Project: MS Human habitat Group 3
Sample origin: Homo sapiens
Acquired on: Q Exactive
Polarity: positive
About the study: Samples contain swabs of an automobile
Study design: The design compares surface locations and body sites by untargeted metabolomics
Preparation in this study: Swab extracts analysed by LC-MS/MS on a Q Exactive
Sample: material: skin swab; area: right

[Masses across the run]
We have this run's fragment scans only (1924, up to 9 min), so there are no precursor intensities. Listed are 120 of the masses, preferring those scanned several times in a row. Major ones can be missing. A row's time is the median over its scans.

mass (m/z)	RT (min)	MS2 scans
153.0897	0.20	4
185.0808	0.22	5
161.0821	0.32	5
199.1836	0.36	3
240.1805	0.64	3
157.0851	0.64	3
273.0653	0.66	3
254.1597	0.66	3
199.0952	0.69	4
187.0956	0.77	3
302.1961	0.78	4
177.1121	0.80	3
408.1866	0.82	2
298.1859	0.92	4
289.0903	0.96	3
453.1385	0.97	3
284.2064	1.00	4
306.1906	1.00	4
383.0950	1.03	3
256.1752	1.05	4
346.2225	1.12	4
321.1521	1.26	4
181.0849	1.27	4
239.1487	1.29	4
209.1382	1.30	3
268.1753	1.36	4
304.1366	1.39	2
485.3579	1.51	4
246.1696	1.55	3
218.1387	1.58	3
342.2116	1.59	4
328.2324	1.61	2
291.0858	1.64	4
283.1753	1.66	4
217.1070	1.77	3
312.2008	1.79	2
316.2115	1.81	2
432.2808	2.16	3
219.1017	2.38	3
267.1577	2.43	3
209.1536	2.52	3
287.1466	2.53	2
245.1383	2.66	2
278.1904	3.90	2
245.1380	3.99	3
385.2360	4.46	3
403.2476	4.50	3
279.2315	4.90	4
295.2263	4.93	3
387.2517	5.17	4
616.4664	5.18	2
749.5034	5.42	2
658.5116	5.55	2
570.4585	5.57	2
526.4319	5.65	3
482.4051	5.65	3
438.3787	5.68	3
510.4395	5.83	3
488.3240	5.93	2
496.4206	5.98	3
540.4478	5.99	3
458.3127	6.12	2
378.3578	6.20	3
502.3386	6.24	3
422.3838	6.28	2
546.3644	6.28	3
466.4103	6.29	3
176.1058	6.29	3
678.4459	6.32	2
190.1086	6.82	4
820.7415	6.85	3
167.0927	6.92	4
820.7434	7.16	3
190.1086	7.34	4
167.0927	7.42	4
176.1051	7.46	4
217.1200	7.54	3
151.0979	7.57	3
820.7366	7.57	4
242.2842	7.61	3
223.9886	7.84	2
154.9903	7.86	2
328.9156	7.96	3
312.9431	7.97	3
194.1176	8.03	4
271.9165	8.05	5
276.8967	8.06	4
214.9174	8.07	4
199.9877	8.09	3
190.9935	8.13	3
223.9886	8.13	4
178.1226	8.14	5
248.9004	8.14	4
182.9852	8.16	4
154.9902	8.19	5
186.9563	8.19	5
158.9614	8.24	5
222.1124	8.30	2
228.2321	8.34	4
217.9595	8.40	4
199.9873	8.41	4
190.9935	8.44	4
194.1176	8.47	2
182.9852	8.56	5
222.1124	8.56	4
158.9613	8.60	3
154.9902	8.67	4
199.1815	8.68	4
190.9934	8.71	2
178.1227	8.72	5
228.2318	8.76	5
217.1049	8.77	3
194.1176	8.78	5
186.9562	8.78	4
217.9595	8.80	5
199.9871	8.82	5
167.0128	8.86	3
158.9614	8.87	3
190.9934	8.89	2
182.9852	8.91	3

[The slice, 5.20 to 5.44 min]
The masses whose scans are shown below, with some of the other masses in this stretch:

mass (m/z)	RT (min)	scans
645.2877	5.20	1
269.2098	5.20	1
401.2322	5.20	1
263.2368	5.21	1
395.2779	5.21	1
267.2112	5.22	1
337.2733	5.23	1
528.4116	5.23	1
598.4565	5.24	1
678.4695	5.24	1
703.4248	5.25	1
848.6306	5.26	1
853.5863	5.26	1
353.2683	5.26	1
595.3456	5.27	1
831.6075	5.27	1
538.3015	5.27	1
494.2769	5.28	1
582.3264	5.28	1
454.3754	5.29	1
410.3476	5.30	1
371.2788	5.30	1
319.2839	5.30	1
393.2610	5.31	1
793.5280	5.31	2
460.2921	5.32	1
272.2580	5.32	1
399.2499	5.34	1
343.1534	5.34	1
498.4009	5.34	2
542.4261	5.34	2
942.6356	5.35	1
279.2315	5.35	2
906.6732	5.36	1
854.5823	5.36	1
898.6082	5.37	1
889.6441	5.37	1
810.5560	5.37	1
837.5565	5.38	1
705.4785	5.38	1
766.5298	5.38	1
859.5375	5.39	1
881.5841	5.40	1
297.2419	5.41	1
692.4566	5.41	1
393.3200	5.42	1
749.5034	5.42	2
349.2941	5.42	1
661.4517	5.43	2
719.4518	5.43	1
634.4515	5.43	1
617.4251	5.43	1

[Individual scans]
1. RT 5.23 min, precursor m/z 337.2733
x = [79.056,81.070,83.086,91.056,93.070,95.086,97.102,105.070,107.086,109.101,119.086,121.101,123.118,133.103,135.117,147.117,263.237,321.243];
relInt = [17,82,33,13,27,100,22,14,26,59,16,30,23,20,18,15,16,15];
Candidate ion formulas, none certain: C21H37O3+, score 0.59. If C21H37O3+: assigned ions: 321.243 C20H33O3+, 263.237 C18H31O+, 147.117 C11H15+, 135.117 C10H15+, 121.101 C9H13+, 119.086 C9H11+, 109.101 C8H13+, 107.086 C8H11+, 105.070 C8H9+, 97.102 C7H13+, 95.086 C7H11+, 93.070 C7H9+, 83.086 C6H11+, 81.070 C6H9+. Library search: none.

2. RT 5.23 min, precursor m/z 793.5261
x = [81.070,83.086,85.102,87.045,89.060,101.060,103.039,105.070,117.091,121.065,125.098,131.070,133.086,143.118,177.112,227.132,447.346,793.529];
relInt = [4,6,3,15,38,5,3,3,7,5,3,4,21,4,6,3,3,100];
C41H77O14+; most likely C41H76O14 as [M+H]+. No structure assigned. A better scan would help confirm this.
Assigned peaks: 793.529 C41H77O14+ precursor; 131.070 C6H11O3+; 121.065 C8H9O+; 117.091 C6H13O2+; 105.070 C8H9+; 103.039 C4H7O3+; 101.060 C5H9O2+; 89.060 C4H9O2+; 87.045 C4H7O2+; 85.102 C6H13+; 83.086 C6H11+; 81.070 C6H9+
Structure candidates for C41H76O14 [M+H]+, most likely first: 0.20 CCCCCCCCCc1ccc(OCCOCCOCCOCCOCCOCCOCCOCCOCCOCCOCCOCCOCCO)cc1; 0.03 CCC(C)CCC(CC)c1ccc(OCCOCCOCCOCCOCCOCCOCCOCCOCCOCCOCCOCCOCCO)cc1; 0.77 other

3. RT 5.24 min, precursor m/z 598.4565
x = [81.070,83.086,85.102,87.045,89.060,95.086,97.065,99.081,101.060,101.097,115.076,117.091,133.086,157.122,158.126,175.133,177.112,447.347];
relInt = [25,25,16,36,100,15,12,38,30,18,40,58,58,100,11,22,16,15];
Fragments with one fitting formula: 117.091 C6H13O2+, 115.076 C6H11O2+, 101.097 C6H13O+, 101.060 C5H9O2+, 99.081 C6H11O+, 97.065 C6H9O+, 95.086 C7H11+, 89.060 C4H9O2+, 87.045 C4H7O2+, 85.102 C6H13+, 83.086 C6H11+, 81.070 C6H9+. Possible markers: 89.060 (polyethylene glycol unit). Formula: undetermined. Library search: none.

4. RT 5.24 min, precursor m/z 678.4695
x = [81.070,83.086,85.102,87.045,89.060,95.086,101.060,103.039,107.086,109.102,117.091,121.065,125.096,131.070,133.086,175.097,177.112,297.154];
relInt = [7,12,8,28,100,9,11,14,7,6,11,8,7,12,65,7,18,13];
Best ion formula, uncertain: C35H69NO9P+. This spectrum alone may not be enough to confirm it.
Assigned peaks: 175.097 C8H15O4+; 131.070 C6H11O3+; 125.096 C8H13O+; 121.065 C8H9O+; 117.091 C6H13O2+; 109.102 C8H13+; 107.086 C8H11+; 103.039 C4H7O3+; 101.060 C5H9O2+; 95.086 C7H11+; 87.045 C4H7O2+; 85.102 C6H13+; 83.086 C6H11+; 81.070 C6H9+

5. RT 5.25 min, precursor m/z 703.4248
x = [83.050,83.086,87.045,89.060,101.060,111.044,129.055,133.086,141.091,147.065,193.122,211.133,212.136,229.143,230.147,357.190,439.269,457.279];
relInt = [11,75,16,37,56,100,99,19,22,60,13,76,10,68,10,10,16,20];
Best ion formula, uncertain: C36H63O13+. This ion alone may not settle the call.
Assigned peaks: 457.279 C24H41O8+; 439.269 C24H39O7+; 357.190 C18H29O7+; 229.143 C12H21O4+; 211.133 C12H19O3+; 193.122 C12H17O2+; 147.065 C6H11O4+; 141.091 C8H13O2+; 129.055 C6H9O3+; 111.044 C6H7O2+; 101.060 C5H9O2+; 89.060 C4H9O2+; 87.045 C4H7O2+; 83.086 C6H11+; 83.050 C5H7O+

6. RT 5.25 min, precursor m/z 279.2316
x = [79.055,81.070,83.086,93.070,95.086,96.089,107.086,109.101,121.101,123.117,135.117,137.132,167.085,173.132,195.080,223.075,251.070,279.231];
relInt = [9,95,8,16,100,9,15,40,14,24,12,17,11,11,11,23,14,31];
Composition C18H31O2+; not identified further. Class: Fatty Acyls.
Assigned peaks: 279.231 C18H31O2+ precursor; 137.132 C10H17+; 135.117 C10H15+; 123.117 C9H15+; 121.101 C9H13+; 109.101 C8H13+; 107.086 C8H11+; 95.086 C7H11+; 93.070 C7H9+; 83.086 C6H11+; 81.070 C6H9+; 79.055 C6H7+

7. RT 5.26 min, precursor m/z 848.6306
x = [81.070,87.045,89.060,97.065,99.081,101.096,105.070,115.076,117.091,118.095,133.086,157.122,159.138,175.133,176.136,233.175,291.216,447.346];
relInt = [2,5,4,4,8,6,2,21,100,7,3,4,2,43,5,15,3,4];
[M+NH4]+ of C42H86O15, probably CC(O)COC(C)COC(C)COC(C)COC(C)COC(C)COC(C)COC(C)COC(C)COC(C)COC(C)COC(C)COC(C)COC(C)CO.
Assigned peaks: 447.346 C28H47O4+; 233.175 C12H25O4+; 175.133 C9H19O3+; 117.091 C6H13O2+; 115.076 C6H11O2+; 101.096 C6H13O+; 99.081 C6H11O+; 87.045 C4H7O2+
Structure candidates for C42H86O15 [M+NH4]+, most likely first: 0.78 CC(O)COC(C)COC(C)COC(C)COC(C)COC(C)COC(C)COC(C)COC(C)COC(C)COC(C)COC(C)COC(C)COC(C)CO; 0.22 other

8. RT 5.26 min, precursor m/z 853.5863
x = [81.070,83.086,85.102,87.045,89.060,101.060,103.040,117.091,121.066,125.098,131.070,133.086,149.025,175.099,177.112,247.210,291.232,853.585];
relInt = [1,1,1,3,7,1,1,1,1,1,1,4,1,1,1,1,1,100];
Elutes with scan 7, and together they fit one molecule, C42H86O15, as [M+NH4]+ there and [M+Na]+ here. Tentatively CC(O)COC(C)COC(C)COC(C)COC(C)COC(C)COC(C)COC(C)COC(C)COC(C)COC(C)COC(C)COC(C)COC(C)CO (C42H86O15, [M+Na]+). Class: Organooxygen compounds. This ion alone may not settle the call.
Assigned peaks: 853.585 C42H86NaO15+ precursor; 291.232 C19H31O2+; 131.070 C6H11O3+; 117.091 C6H13O2+; 101.060 C5H9O2+; 89.060 C4H9O2+; 87.045 C4H7O2+; 85.102 C6H13+; 83.086 C6H11+; 81.070 C6H9+

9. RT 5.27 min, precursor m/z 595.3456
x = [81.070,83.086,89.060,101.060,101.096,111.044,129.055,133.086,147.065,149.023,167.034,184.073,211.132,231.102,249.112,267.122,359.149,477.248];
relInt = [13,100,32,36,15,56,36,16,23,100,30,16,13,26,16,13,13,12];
Fragments with one fitting formula: 111.044 C6H7O2+, 101.096 C6H13O+, 101.060 C5H9O2+, 89.060 C4H9O2+, 83.086 C6H11+, 81.070 C6H9+. Possible markers: 89.060 (polyethylene glycol unit). Candidate ion formulas, none certain: C32H51O10+, score 0.29. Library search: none.

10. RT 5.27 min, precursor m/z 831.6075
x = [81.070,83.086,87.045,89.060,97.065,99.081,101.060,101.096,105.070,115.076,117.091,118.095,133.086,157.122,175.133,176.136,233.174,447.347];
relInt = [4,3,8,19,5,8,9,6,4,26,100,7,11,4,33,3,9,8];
Tentatively CC(O)COC(C)COC(C)COC(C)COC(C)COC(C)COC(C)COC(C)COC(C)COC(C)COC(C)COC(C)COC(C)COC(C)CO (C42H86O15, [M+H]+). A better scan would help confirm this.
Assigned peaks: 447.347 C28H47O4+; 233.174 C12H25O4+; 175.133 C9H19O3+; 117.091 C6H13O2+; 115.076 C6H11O2+; 105.070 C8H9+; 101.096 C6H13O+; 101.060 C5H9O2+; 99.081 C6H11O+; 97.065 C6H9O+; 89.060 C4H9O2+; 87.045 C4H7O2+
Structure candidates for C42H86O15 [M+H]+, most likely first: 0.58 CC(O)COC(C)COC(C)COC(C)COC(C)COC(C)COC(C)COC(C)COC(C)COC(C)COC(C)COC(C)COC(C)COC(C)CO; 0.42 other

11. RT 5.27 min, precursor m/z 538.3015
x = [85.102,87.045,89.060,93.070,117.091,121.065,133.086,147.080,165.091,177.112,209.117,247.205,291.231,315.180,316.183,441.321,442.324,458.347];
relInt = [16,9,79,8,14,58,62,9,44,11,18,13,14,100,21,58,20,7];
Tentatively CCCCCCCCCc1ccc(OCCOCCOCCOCCOCCOS(=O)(=O)O)cc1 or a related isomer (C25H44O9S, [M+NH4]+).
Assigned peaks: 458.347 C25H48NO6+ (SO3 lost); 441.321 C25H45O6+ (H3NO3S lost); 315.180 C16H27O6+; 291.231 C19H31O2+; 247.205 C17H27O+; 209.117 C12H17O3+; 165.091 C10H13O2+; 147.080 C10H11O+; 121.065 C8H9O+; 117.091 C6H13O2+; 93.070 C7H9+; 89.060 C4H9O2+; 87.045 C4H7O2+; 85.102 C6H13+
Structure candidates for C25H44O9S [M+NH4]+, most likely first: 0.29 CCCCCCCCCc1ccc(OCCOCCOCCOCCOCCOS(=O)(=O)O)cc1; 0.09 CCCCCCC(C)(C)c1ccc(OCCOCCOCCOCCOCCOS(=O)(=O)O)cc1 (in silico); 0.62 other

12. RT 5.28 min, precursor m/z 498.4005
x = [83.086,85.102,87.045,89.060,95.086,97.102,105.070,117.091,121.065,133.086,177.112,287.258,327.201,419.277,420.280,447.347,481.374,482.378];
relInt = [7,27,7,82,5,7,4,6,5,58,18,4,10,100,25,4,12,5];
Best ion formula, uncertain: C25H56NO8+.
Assigned peaks: 481.374 C25H53O8+ (NH3 lost); 327.201 C14H31O8+; 121.065 C8H9O+; 117.091 C6H13O2+; 105.070 C8H9+; 97.102 C7H13+; 95.086 C7H11+; 89.060 C4H9O2+; 87.045 C4H7O2+; 85.102 C6H13+; 83.086 C6H11+

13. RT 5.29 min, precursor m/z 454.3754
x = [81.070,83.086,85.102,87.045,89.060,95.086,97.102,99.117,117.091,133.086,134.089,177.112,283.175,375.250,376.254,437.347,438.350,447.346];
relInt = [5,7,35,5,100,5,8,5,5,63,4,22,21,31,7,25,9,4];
Tentatively CCCCCCCCCCCOCCOCCOCCOCCOCCOCCO or a related isomer (C23H48O7, [M+NH4]+).
Assigned peaks: 437.347 C23H49O7+ (NH3 lost); 283.175 C12H27O7+; 117.091 C6H13O2+; 99.117 C7H15+; 97.102 C7H13+; 95.086 C7H11+; 89.060 C4H9O2+; 87.045 C4H7O2+; 85.102 C6H13+; 83.086 C6H11+; 81.070 C6H9+
Structure candidates for C23H48O7 [M+NH4]+, most likely first: 0.41 CCCCCCCCCCCOCCOCCOCCOCCOCCOCCO; 0.59 other

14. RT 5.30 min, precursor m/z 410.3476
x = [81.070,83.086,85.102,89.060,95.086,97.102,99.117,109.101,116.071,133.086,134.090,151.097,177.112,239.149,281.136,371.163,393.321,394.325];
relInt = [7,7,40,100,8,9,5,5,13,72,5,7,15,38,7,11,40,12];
Tentatively 2-[2-[2-[2-(2-undecoxyethoxy)ethoxy]ethoxy]ethoxy]ethanol, CCCCCCCCCCCOCCOCCOCCOCCOCCO or a related isomer (C21H44O6, [M+NH4]+). Class: Organooxygen compounds.
Assigned peaks: 393.321 C21H45O6+ (NH3 lost); 239.149 C10H23O6+; 151.097 C6H15O4+; 109.101 C8H13+; 99.117 C7H15+; 97.102 C7H13+; 95.086 C7H11+; 85.102 C6H13+; 83.086 C6H11+; 81.070 C6H9+

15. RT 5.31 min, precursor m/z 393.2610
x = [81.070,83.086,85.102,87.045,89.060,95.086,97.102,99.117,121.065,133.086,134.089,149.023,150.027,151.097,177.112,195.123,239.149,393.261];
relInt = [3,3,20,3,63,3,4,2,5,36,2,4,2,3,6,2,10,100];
A weak lead: MG 18:2;O, C21H38O5, [M+Na]+. This ion alone may not settle the call.
Assigned peaks: 393.261 C21H38NaO5+ precursor; 121.065 C8H9O+; 97.102 C7H13+; 95.086 C7H11+; 87.045 C4H7O2+; 85.102 C6H13+; 83.086 C6H11+; 81.070 C6H9+

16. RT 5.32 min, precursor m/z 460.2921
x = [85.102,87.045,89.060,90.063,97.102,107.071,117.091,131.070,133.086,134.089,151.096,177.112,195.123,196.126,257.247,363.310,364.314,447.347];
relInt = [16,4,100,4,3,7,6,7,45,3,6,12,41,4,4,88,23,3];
[M+NH4]+ of C20H42O8S; probably CCCCCCCCCCCCOCCOCCOCCOCCOS(=O)(=O)O or a near isomer. Class: Organic sulfuric acids and derivatives.
Assigned peaks: 363.310 C20H43O5+ (H3NO3S lost); 195.123 C8H19O5+; 151.096 C6H15O4+; 131.070 C6H11O3+; 117.091 C6H13O2+; 107.071 C4H11O3+; 89.060 C4H9O2+; 85.102 C6H13+

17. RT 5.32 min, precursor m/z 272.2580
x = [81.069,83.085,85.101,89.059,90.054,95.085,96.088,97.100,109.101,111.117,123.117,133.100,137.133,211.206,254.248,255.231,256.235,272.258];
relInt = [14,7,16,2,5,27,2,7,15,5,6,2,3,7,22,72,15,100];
Tentatively Myristoyl Ethanolamide, CCCCCCCCCCCCCC(=O)NCCO or a related isomer (C16H33NO2, [M+H]+).
Assigned peaks: 272.258 C16H34NO2+ precursor; 255.231 C16H31O2+ (NH3 lost); 254.248 C16H32NO+ (H2O lost); 211.206 C14H27O+ (C2H7NO lost); 137.133 C10H17+; 123.117 C9H15+; 111.117 C8H15+; 109.101 C8H13+; 97.100 C7H13+; 95.085 C7H11+; 90.054 C3H8NO2+; 85.101 C6H13+; 83.085 C6H11+; 81.069 C6H9+

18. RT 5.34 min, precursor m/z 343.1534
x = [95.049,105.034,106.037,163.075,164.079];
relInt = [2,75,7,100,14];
Tentatively Di(propylene glycol) dibenzoate, CC(COCC(C)OC(=O)c1ccccc1)OC(=O)c1ccccc1 (C20H22O5, [M+H]+). Class: Benzene and substituted derivatives.
Assigned peaks: 163.075 C10H11O2+; 105.034 C7H5O+
Structure candidates for C20H22O5 [M+H]+, most likely first: 0.61 Di(propylene glycol) dibenzoate, CC(COCC(C)OC(=O)c1ccccc1)OC(=O)c1ccccc1; 0.11 2-(2-benzoyloxypropoxy)propyl benzoate, CC(COC(=O)c1ccccc1)OCC(C)OC(=O)c1ccccc1; 0.10 3-(3-benzoyloxypropoxy)propyl benzoate, O=C(OCCCOCCCOC(=O)c1ccccc1)c1ccccc1; 0.09 2-(1-benzoyloxypropan-2-yloxy)propyl benzoate, CC(COC(=O)c1ccccc1)OC(C)COC(=O)c1ccccc1; 0.09 other

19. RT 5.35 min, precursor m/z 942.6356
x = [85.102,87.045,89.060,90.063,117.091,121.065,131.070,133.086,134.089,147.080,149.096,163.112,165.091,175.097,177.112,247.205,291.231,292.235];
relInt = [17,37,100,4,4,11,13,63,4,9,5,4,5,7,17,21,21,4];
Tentatively CCCCCCCCCc1ccc(OCCOCCOCCOCCOCCOCCOCCOCCOCCOCCOCCOCCOCCOCCOCCOCCO)cc1 or a related isomer (C47H88O17, [M+NH4]+).
Assigned peaks: 291.231 C19H31O2+; 247.205 C17H27O+; 175.097 C8H15O4+; 165.091 C10H13O2+; 163.112 C11H15O+; 149.096 C10H13O+; 147.080 C10H11O+; 131.070 C6H11O3+; 121.065 C8H9O+; 117.091 C6H13O2+; 89.060 C4H9O2+; 87.045 C4H7O2+; 85.102 C6H13+
Structure candidates for C47H88O17 [M+NH4]+, most likely first: 0.22 CCCCCCCCCc1ccc(OCCOCCOCCOCCOCCOCCOCCOCCOCCOCCOCCOCCOCCOCCOCCOCCO)cc1; 0.78 other

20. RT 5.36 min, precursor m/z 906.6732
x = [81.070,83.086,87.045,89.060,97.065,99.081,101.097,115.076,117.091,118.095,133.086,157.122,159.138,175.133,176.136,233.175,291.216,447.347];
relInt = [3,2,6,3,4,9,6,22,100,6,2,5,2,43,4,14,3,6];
[M+NH4]+ of C45H92O16, probably CC(O)COC(C)COC(C)COC(C)COC(C)COC(C)COC(C)COC(C)COC(C)COC(C)COC(C)COC(C)COC(C)COC(C)COC(C)CO. Class: Organooxygen compounds.
Assigned peaks: 447.347 C28H47O4+; 233.175 C12H25O4+; 175.133 C9H19O3+; 157.122 C9H17O2+; 117.091 C6H13O2+; 115.076 C6H11O2+; 101.097 C6H13O+; 99.081 C6H11O+; 87.045 C4H7O2+
Structure candidates for C45H92O16 [M+NH4]+, most likely first: 0.77 CC(O)COC(C)COC(C)COC(C)COC(C)COC(C)COC(C)COC(C)COC(C)COC(C)COC(C)COC(C)COC(C)COC(C)COC(C)CO; 0.23 other

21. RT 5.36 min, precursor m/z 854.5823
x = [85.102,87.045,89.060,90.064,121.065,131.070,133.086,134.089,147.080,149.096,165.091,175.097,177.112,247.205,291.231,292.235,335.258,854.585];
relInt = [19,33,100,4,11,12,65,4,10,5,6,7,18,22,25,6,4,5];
Tentatively CCCCCCCCCc1ccc(OCCOCCOCCOCCOCCOCCOCCOCCOCCOCCOCCOCCOCCOCCO)cc1 or a related isomer (C43H80O15, [M+NH4]+). Class: Phenol ethers.
Assigned peaks: 854.585 C43H84NO15+ precursor; 291.231 C19H31O2+; 247.205 C17H27O+; 175.097 C8H15O4+; 165.091 C10H13O2+; 149.096 C10H13O+; 147.080 C10H11O+; 131.070 C6H11O3+; 121.065 C8H9O+; 89.060 C4H9O2+; 87.045 C4H7O2+; 85.102 C6H13+
Structure candidates for C43H80O15 [M+NH4]+, most likely first: 0.33 CCCCCCCCCc1ccc(OCCOCCOCCOCCOCCOCCOCCOCCOCCOCCOCCOCCOCCOCCO)cc1; 0.06 CCC(C)CCC(CC)c1ccc(OCCOCCOCCOCCOCCOCCOCCOCCOCCOCCOCCOCCOCCOCCO)cc1; 0.04 CCCCCCC(C)(C)c1ccc(OCCOCCOCCOCCOCCOCCOCCOCCOCCOCCOCCOCCOCCOCCO)cc1; 0.57 other

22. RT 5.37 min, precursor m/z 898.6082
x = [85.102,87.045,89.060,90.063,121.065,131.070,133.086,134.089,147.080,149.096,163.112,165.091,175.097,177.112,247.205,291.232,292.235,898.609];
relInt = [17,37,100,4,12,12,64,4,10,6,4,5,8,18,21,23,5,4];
Tentatively CCCCCCCCCc1ccc(OCCOCCOCCOCCOCCOCCOCCOCCOCCOCCOCCOCCOCCOCCOCCO)cc1 or a related isomer (C45H84O16, [M+NH4]+).
Assigned peaks: 898.609 C45H88NO16+ precursor; 291.232 C19H31O2+; 247.205 C17H27O+; 175.097 C8H15O4+; 165.091 C10H13O2+; 149.096 C10H13O+; 147.080 C10H11O+; 131.070 C6H11O3+; 121.065 C8H9O+; 89.060 C4H9O2+; 87.045 C4H7O2+; 85.102 C6H13+
Structure candidates for C45H84O16 [M+NH4]+, most likely first: 0.39 CCCCCCCCCc1ccc(OCCOCCOCCOCCOCCOCCOCCOCCOCCOCCOCCOCCOCCOCCOCCO)cc1; 0.04 CCC(C)CCC(CC)c1ccc(OCCOCCOCCOCCOCCOCCOCCOCCOCCOCCOCCOCCOCCOCCOCCO)cc1; 0.57 other

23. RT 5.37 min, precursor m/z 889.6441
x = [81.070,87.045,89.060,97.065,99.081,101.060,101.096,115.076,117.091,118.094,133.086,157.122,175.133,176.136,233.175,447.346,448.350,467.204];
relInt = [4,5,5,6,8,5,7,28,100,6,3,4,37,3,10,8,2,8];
Elutes with scan 20, and the two masses fit one molecule, C45H92O16, as [M+NH4]+ there and [M+H]+ here. [M+H]+ of C45H92O16, probably CC(O)COC(C)COC(C)COC(C)COC(C)COC(C)COC(C)COC(C)COC(C)COC(C)COC(C)COC(C)COC(C)COC(C)COC(C)CO.
Assigned peaks: 447.346 C28H47O4+; 233.175 C12H25O4+; 175.133 C9H19O3+; 157.122 C9H17O2+; 117.091 C6H13O2+; 115.076 C6H11O2+; 101.096 C6H13O+; 101.060 C5H9O2+; 99.081 C6H11O+; 97.065 C6H9O+; 89.060 C4H9O2+ (piece *COC(C)CO); 87.045 C4H7O2+
Structure candidates for C45H92O16 [M+H]+, most likely first: 0.73 CC(O)COC(C)COC(C)COC(C)COC(C)COC(C)COC(C)COC(C)COC(C)COC(C)COC(C)COC(C)COC(C)COC(C)COC(C)CO; 0.27 other

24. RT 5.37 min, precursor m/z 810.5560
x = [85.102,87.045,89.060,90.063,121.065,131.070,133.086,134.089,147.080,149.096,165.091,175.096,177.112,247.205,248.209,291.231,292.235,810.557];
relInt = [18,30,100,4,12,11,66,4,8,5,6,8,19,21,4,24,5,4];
Elutes with scan 2, and together they fit one molecule, C41H76O14, as [M+H]+ there and [M+NH4]+ here. Tentatively CCCCCCCCCc1ccc(OCCOCCOCCOCCOCCOCCOCCOCCOCCOCCOCCOCCOCCO)cc1 or a related isomer (C41H76O14, [M+NH4]+). Class: Phenol ethers.
Assigned peaks: 810.557 C41H80NO14+ precursor; 291.231 C19H31O2+; 247.205 C17H27O+; 175.096 C8H15O4+; 165.091 C10H13O2+; 149.096 C10H13O+; 147.080 C10H11O+; 131.070 C6H11O3+; 121.065 C8H9O+; 89.060 C4H9O2+; 87.045 C4H7O2+; 85.102 C6H13+
Structure candidates for C41H76O14 [M+NH4]+, most likely first: 0.23 CCCCCCCCCc1ccc(OCCOCCOCCOCCOCCOCCOCCOCCOCCOCCOCCOCCOCCO)cc1; 0.05 CCCCCCC(C)(C)c1ccc(OCCOCCOCCOCCOCCOCCOCCOCCOCCOCCOCCOCCOCCO)cc1; 0.05 CCC(C)CCC(CC)c1ccc(OCCOCCOCCOCCOCCOCCOCCOCCOCCOCCOCCOCCOCCO)cc1; 0.03 CCCCCC(C)(CC)c1ccc(OCCOCCOCCOCCOCCOCCOCCOCCOCCOCCOCCOCCOCCO)cc1; 0.64 other

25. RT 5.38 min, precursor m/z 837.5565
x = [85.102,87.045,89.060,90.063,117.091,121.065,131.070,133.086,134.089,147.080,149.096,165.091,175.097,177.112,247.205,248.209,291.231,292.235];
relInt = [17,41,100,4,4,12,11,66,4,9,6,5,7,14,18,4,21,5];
Comes out with scan 21, and the two masses fit one molecule, C43H80O15, as [M+NH4]+ there and [M+H]+ here. Tentatively CCCCCCCCCc1ccc(OCCOCCOCCOCCOCCOCCOCCOCCOCCOCCOCCOCCOCCOCCO)cc1 or a related isomer (C43H80O15, [M+H]+). Class: Phenol ethers.
Assigned peaks: 291.231 C19H31O2+; 247.205 C17H27O+; 175.097 C8H15O4+; 165.091 C10H13O2+; 149.096 C10H13O+; 147.080 C10H11O+; 131.070 C6H11O3+; 121.065 C8H9O+; 89.060 C4H9O2+; 87.045 C4H7O2+; 85.102 C6H13+
Structure candidates for C43H80O15 [M+H]+, most likely first: 0.42 CCCCCCCCCc1ccc(OCCOCCOCCOCCOCCOCCOCCOCCOCCOCCOCCOCCOCCOCCO)cc1; 0.03 CCC(C)CCC(CC)c1ccc(OCCOCCOCCOCCOCCOCCOCCOCCOCCOCCOCCOCCOCCOCCO)cc1; 0.55 other

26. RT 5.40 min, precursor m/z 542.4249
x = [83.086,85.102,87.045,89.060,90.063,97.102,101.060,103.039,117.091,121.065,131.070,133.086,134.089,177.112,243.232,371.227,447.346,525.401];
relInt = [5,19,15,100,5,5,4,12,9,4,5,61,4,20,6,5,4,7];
Tentatively CCCCCCCCCCCOCCOCCOCCOCCOCCOCCOCCOCCO or a related isomer (C27H56O9, [M+NH4]+). Class: Organooxygen compounds.
Assigned peaks: 525.401 C27H57O9+ (NH3 lost); 371.227 C16H35O9+; 243.232 C15H31O2+; 131.070 C6H11O3+; 121.065 C8H9O+; 117.091 C6H13O2+; 103.039 C4H7O3+; 101.060 C5H9O2+; 97.102 C7H13+; 89.060 C4H9O2+; 87.045 C4H7O2+; 85.102 C6H13+; 83.086 C6H11+

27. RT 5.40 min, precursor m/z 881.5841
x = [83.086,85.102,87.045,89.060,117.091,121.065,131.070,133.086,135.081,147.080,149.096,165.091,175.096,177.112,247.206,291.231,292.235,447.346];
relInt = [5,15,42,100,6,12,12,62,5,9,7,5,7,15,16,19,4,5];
Elutes with scan 22, and together they fit one molecule, C45H84O16, as [M+NH4]+ there and [M+H]+ here. Tentatively CCCCCCCCCc1ccc(OCCOCCOCCOCCOCCOCCOCCOCCOCCOCCOCCOCCOCCOCCOCCO)cc1 or a related isomer (C45H84O16, [M+H]+).
Assigned peaks: 447.346 C28H47O4+; 291.231 C19H31O2+; 247.206 C17H27O+; 175.096 C8H15O4+; 165.091 C10H13O2+; 149.096 C10H13O+; 147.080 C10H11O+; 135.081 C9H11O+; 131.070 C6H11O3+; 121.065 C8H9O+; 117.091 C6H13O2+; 89.060 C4H9O2+; 87.045 C4H7O2+; 85.102 C6H13+; 83.086 C6H11+
Structure candidates for C45H84O16 [M+H]+, most likely first: 0.41 CCCCCCCCCc1ccc(OCCOCCOCCOCCOCCOCCOCCOCCOCCOCCOCCOCCOCCOCCOCCO)cc1; 0.04 CCC(C)CCC(CC)c1ccc(OCCOCCOCCOCCOCCOCCOCCOCCOCCOCCOCCOCCOCCOCCOCCO)cc1; 0.55 other

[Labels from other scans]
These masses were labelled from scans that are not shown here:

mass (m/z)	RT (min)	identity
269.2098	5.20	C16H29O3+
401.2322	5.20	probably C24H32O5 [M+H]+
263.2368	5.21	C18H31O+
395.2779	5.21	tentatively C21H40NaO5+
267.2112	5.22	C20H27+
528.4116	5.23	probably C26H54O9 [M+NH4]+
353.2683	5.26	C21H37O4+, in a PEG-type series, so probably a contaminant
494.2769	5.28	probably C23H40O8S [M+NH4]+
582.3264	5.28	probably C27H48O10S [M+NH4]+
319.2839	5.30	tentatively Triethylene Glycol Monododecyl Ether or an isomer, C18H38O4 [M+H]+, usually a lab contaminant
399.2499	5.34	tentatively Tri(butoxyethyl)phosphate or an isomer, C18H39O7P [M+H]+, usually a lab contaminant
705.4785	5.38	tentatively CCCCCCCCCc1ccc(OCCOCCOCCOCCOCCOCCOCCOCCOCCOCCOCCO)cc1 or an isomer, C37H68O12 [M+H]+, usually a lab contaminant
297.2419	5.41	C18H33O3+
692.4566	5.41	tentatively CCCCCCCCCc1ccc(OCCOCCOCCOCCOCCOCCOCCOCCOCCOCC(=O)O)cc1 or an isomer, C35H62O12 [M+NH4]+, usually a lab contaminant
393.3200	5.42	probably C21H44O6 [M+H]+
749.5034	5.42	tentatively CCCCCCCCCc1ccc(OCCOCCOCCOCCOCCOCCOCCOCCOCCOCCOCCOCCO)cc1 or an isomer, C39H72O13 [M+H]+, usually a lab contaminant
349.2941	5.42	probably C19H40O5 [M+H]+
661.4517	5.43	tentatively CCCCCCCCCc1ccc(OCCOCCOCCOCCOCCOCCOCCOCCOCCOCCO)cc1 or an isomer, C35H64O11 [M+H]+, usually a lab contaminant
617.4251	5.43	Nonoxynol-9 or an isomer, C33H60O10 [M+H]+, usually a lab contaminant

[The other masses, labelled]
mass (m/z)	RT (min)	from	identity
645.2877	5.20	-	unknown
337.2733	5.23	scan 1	unknown
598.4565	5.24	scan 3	unknown
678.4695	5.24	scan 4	tentatively C35H69NO9P+
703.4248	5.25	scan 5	tentatively C36H63O13+
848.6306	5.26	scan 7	likely CC(O)COC(C)COC(C)COC(C)COC(C)COC(C)COC(C)COC(C)COC(C)COC(C)COC(C)COC(C)COC(C)COC(C)CO, C42H86O15 [M+NH4]+, usually a lab contaminant
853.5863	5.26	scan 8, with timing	probably [M+Na]+ of the molecule that gives 848.6306 (C42H86O15), usually a lab contaminant
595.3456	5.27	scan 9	unknown
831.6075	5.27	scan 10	tentatively CC(O)COC(C)COC(C)COC(C)COC(C)COC(C)COC(C)COC(C)COC(C)COC(C)COC(C)COC(C)COC(C)COC(C)CO, C42H86O15 [M+H]+, usually a lab contaminant
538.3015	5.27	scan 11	tentatively CCCCCCCCCc1ccc(OCCOCCOCCOCCOCCOS(=O)(=O)O)cc1 or an isomer, C25H44O9S [M+NH4]+, usually a lab contaminant
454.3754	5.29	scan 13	tentatively CCCCCCCCCCCOCCOCCOCCOCCOCCOCCO or an isomer, C23H48O7 [M+NH4]+, usually a lab contaminant
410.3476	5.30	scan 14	tentatively 2-[2-[2-[2-(2-undecoxyethoxy)ethoxy]ethoxy]ethoxy]ethanol or an isomer, C21H44O6 [M+NH4]+, usually a lab contaminant
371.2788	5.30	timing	probably [M+H]+ of the molecule that gives 393.2610 (tentatively MG 18:2;O)
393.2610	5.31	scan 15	tentatively MG 18:2;O, C21H38O5 [M+Na]+
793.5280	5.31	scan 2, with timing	probably [M+H]+ of the molecule that gives 810.5560 (C41H76O14), usually a lab contaminant
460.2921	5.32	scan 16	likely CCCCCCCCCCCCOCCOCCOCCOCCOS(=O)(=O)O or an isomer, C20H42O8S [M+NH4]+, usually a lab contaminant
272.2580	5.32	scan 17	tentatively Myristoyl Ethanolamide or an isomer, C16H33NO2 [M+H]+
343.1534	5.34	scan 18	tentatively Di(propylene glycol) dibenzoate, C20H22O5 [M+H]+, usually a lab contaminant
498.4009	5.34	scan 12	tentatively C25H56NO8+
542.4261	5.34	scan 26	tentatively CCCCCCCCCCCOCCOCCOCCOCCOCCOCCOCCOCCO or an isomer, C27H56O9 [M+NH4]+, usually a lab contaminant
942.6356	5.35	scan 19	tentatively CCCCCCCCCc1ccc(OCCOCCOCCOCCOCCOCCOCCOCCOCCOCCOCCOCCOCCOCCOCCOCCO)cc1 or an isomer, C47H88O17 [M+NH4]+, usually a lab contaminant
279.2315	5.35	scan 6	C18H31O2+
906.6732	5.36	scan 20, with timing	probably [M+NH4]+ of the molecule that gives 889.6441 (C45H92O16), usually a lab contaminant
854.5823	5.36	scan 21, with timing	probably [M+NH4]+ of the molecule that gives 837.5565 (C43H80O15), usually a lab contaminant
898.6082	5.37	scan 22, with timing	probably [M+NH4]+ of the molecule that gives 881.5841 (C45H84O16), usually a lab contaminant
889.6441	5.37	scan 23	likely CC(O)COC(C)COC(C)COC(C)COC(C)COC(C)COC(C)COC(C)COC(C)COC(C)COC(C)COC(C)COC(C)COC(C)COC(C)CO, C45H92O16 [M+H]+, usually a lab contaminant
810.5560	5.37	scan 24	tentatively CCCCCCCCCc1ccc(OCCOCCOCCOCCOCCOCCOCCOCCOCCOCCOCCOCCOCCO)cc1 or an isomer, C41H76O14 [M+NH4]+, usually a lab contaminant
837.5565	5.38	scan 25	tentatively CCCCCCCCCc1ccc(OCCOCCOCCOCCOCCOCCOCCOCCOCCOCCOCCOCCOCCOCCO)cc1 or an isomer, C43H80O15 [M+H]+, usually a lab contaminant
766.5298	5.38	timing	probably [M+NH4]+ of the molecule that gives 749.5034 (C39H72O13), usually a lab contaminant
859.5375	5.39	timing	probably [M+Na]+ of the molecule that gives 837.5565 (C43H80O15), usually a lab contaminant
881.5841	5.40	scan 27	tentatively CCCCCCCCCc1ccc(OCCOCCOCCOCCOCCOCCOCCOCCOCCOCCOCCOCCOCCOCCOCCO)cc1 or an isomer, C45H84O16 [M+H]+, usually a lab contaminant
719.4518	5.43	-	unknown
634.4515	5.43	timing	probably [M+NH4]+ of the molecule that gives 617.4251 (Nonoxynol-9 or an isomer), usually a lab contaminant

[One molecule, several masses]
- At 5.26 min, 2 masses probably come from one molecule, likely CC(O)COC(C)COC(C)COC(C)COC(C)COC(C)COC(C)COC(C)COC(C)COC(C)COC(C)COC(C)COC(C)COC(C)CO (C42H86O15), usually a lab contaminant: 848.6306 [M+NH4]+ and 853.5863 [M+Na]+.
- At 5.31 min, 2 masses probably come from one molecule, tentatively MG 18:2;O (C21H38O5): 393.2610 [M+Na]+ and 371.2788 [M+H]+.
- At 5.37 min, 2 masses probably come from one molecule, likely CC(O)COC(C)COC(C)COC(C)COC(C)COC(C)COC(C)COC(C)COC(C)COC(C)COC(C)COC(C)COC(C)COC(C)COC(C)CO (C45H92O16), usually a lab contaminant: 889.6441 [M+H]+ and 906.6732 [M+NH4]+.
- At 5.37 min, 2 masses probably come from one molecule, tentatively CCCCCCCCCc1ccc(OCCOCCOCCOCCOCCOCCOCCOCCOCCOCCOCCOCCOCCO)cc1 or an isomer (C41H76O14), usually a lab contaminant: 810.5560 [M+NH4]+ and 793.5280 [M+H]+.
- At 5.38 min, 3 masses probably come from one molecule, tentatively CCCCCCCCCc1ccc(OCCOCCOCCOCCOCCOCCOCCOCCOCCOCCOCCOCCOCCOCCO)cc1 or an isomer (C43H80O15), usually a lab contaminant: 837.5565 [M+H]+, 859.5375 [M+Na]+ and 854.5823 [M+NH4]+.
- At 5.40 min, 2 masses probably come from one molecule, tentatively CCCCCCCCCc1ccc(OCCOCCOCCOCCOCCOCCOCCOCCOCCOCCOCCOCCOCCOCCOCCO)cc1 or an isomer (C45H84O16), usually a lab contaminant: 881.5841 [M+H]+ and 898.6082 [M+NH4]+.
- At 5.42 min, 2 masses probably come from one molecule, tentatively CCCCCCCCCc1ccc(OCCOCCOCCOCCOCCOCCOCCOCCOCCOCCOCCOCCO)cc1 or an isomer (C39H72O13), usually a lab contaminant: 749.5034 [M+H]+ and 766.5298 [M+NH4]+.
- At 5.43 min, 2 masses probably come from one molecule, Nonoxynol-9 or an isomer (C33H60O10), usually a lab contaminant: 617.4251 [M+H]+ and 634.4515 [M+NH4]+.